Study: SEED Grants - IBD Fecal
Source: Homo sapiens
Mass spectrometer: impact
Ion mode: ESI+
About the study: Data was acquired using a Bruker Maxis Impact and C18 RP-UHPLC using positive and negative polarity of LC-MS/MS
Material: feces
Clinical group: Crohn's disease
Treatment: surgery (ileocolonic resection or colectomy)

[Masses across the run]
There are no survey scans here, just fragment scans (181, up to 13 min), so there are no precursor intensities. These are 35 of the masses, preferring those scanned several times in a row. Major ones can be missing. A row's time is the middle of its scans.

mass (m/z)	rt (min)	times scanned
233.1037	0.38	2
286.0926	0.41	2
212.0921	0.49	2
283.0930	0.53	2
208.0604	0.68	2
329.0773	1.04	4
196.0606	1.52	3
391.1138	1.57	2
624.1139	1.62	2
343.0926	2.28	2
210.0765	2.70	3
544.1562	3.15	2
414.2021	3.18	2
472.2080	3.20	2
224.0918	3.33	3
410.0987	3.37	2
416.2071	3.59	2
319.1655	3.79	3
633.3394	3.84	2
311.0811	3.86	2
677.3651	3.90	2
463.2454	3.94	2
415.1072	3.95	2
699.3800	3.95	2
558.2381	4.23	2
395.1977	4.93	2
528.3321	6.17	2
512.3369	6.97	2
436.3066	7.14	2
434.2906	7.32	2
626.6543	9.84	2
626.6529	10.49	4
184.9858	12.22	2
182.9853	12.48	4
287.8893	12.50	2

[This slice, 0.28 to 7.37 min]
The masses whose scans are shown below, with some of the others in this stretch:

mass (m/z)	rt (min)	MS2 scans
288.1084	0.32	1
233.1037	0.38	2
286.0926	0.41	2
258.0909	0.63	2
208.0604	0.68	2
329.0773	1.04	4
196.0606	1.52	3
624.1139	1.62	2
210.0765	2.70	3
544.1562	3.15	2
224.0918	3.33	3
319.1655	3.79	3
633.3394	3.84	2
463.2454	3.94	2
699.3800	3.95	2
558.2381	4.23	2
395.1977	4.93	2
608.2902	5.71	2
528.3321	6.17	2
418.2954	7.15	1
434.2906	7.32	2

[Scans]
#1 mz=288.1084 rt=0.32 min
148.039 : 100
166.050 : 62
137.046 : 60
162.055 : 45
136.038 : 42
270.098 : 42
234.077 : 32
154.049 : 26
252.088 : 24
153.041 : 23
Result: C12H18NO7+; most likely C12H17NO7 as [M+H]+. No structure assigned. Estimated probability 0.99. Class: Benzene and substituted derivatives.
Peak assignments:
  270.098: C12H16NO6+ (loss of H2O)
  252.088: C12H14NO5+ (loss of 2 H2O)
  234.077: C12H12NO4+ (loss of 3 H2O)
  166.050: C8H8NO3+ (loss of C4H10O4)
  162.055: C9H8NO2+
  154.049: C7H8NO3+ (loss of C5H10O4)
  148.039: C8H6NO2+
  137.046: C4H9O5+ (loss of C8H9NO2)
  136.038: C7H6NO2+ (loss of C5H12O5)

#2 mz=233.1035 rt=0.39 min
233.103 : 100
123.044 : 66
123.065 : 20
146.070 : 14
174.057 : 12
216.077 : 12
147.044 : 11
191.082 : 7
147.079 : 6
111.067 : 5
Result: C11H13N4O2+; most likely C11H12N4O2 as [M+H]+. No structure assigned. Estimated probability 0.99. Class: Phenols.
Peak assignments:
  233.103: C11H13N4O2+ precursor
  216.077: C11H10N3O2+ (loss of NH3)
  191.082: C10H11N2O2+ (loss of CH2N2)
  147.044: C9H7O2+ (loss of C2H6N4)
  146.070: C8H8N3+ (loss of C3H5NO2)
  123.065: C5H7N4+ (loss of C6H6O2)
  123.044: C7H7O2+ (loss of C4H6N4)
  111.067: C4H7N4+ (loss of C7H6O2)
Chance of each structure for C11H12N4O2 [M+H]+:
  0.46 5-[(2,4-diaminopyrimidin-5-yl)methyl]benzene-1,3-diol, Nc1ncc(Cc2cc(O)cc(O)c2)c(N)n1
  0.09 4-[(2,4-diaminopyrimidin-5-yl)methyl]benzene-1,2-diol, Nc1ncc(Cc2ccc(O)c(O)c2)c(N)n1
  0.45 not listed

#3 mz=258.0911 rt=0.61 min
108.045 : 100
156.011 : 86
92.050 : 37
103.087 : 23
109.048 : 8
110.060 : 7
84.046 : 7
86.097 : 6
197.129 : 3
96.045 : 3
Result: C10H16N3O3S+; most likely C10H15N3O3S as [M+H]+. No structure assigned. Estimated probability 0.95. Class: Benzene and substituted derivatives.
Peak assignments:
  156.011: C6H6NO2S+ (loss of C4H10N2O)
  110.060: C6H8NO+ (loss of C4H8N2O2S)
  108.045: C6H6NO+ (loss of C4H10N2O2S)
  103.087: C4H11N2O+ (loss of C6H5NO2S)
  92.050: C6H6N+ (loss of C4H10N2O3S)
  86.097: C5H12N+ (loss of C5H4N2O3S)

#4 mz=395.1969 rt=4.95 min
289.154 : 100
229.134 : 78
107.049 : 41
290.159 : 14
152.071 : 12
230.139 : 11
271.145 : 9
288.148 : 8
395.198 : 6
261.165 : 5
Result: C23H27N2O4+; most likely C23H26N2O4 as [M+H]+. No structure assigned. Estimated probability 0.97.
Peak assignments:
  395.198: C23H27N2O4+ precursor
  289.154: C16H21N2O3+ (loss of C7H6O)
  271.145: C16H19N2O2+ (loss of C7H8O2)
  261.165: C20H21+ (loss of C3H6N2O4)
  229.134: C14H17N2O+ (loss of C9H10O3)
  152.071: C8H10NO2+
  107.049: C7H7O+

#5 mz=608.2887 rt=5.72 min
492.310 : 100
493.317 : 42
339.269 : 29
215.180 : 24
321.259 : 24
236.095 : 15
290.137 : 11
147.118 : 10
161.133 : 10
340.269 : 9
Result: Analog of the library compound (CC(CCC(=O)NCCS(=O)(=O)O)C1CCC2C3C(O)CC4CC(OS(=O)(=O)O)CCC4(C)C3CCC12C); mass difference +28.0313, +C2H4. Formula C28H49NO9S2, [M+H]+. The formula is firmer than the structure.
Peak assignments:
  290.137: C16H20NO4+
  236.095: C9H18NO4S+
  215.180: C16H23+
  161.133: C12H17+

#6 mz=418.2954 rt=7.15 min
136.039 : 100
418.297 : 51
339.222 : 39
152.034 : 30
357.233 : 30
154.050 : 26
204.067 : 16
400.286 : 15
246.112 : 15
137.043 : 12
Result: The ion is C25H40NO4+. Estimated probability 1.00. Class: Benzene and substituted derivatives.
Peak assignments:
  418.297: C25H40NO4+ precursor
  400.286: C25H38NO3+ (loss of H2O)
  246.112: C14H16NO3+ (loss of C11H24O)
  154.050: C7H8NO3+
  152.034: C7H6NO3+
  136.039: C7H6NO2+

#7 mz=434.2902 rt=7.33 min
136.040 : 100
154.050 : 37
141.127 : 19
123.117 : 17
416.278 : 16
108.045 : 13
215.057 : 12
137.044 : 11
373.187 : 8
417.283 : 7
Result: The ion is C25H40NO5+. Estimated probability 1.00. Class: Benzene and substituted derivatives.
Peak assignments:
  416.278: C25H38NO4+ (loss of H2O)
  154.050: C7H8NO3+
  141.127: C9H17O+
  136.040: C7H6NO2+
  123.117: C9H15+
  108.045: C6H6NO+

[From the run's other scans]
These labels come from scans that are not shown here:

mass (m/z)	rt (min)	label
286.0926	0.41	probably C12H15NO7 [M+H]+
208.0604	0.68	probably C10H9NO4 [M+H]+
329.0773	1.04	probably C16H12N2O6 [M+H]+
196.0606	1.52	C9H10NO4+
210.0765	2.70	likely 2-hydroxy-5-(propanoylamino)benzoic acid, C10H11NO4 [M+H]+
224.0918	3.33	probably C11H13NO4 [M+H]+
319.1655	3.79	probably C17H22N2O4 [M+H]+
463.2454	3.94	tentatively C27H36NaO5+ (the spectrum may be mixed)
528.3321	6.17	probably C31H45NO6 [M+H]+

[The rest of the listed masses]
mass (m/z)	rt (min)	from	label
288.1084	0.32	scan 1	probably C12H17NO7 [M+H]+
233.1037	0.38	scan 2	probably C11H12N4O2 [M+H]+
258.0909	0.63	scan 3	probably C10H15N3O3S [M+H]+
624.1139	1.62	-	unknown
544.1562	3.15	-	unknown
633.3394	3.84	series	probably an ethoxylated polymer, in a series 44.026 Da apart in neutral mass
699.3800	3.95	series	probably an ethoxylated polymer, in a series 44.026 Da apart in neutral mass
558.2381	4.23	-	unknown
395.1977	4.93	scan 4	probably C23H26N2O4 [M+H]+
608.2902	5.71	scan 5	probably C28H49NO9S2 [M+H]+
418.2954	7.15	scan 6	C25H40NO4+
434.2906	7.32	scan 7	C25H40NO5+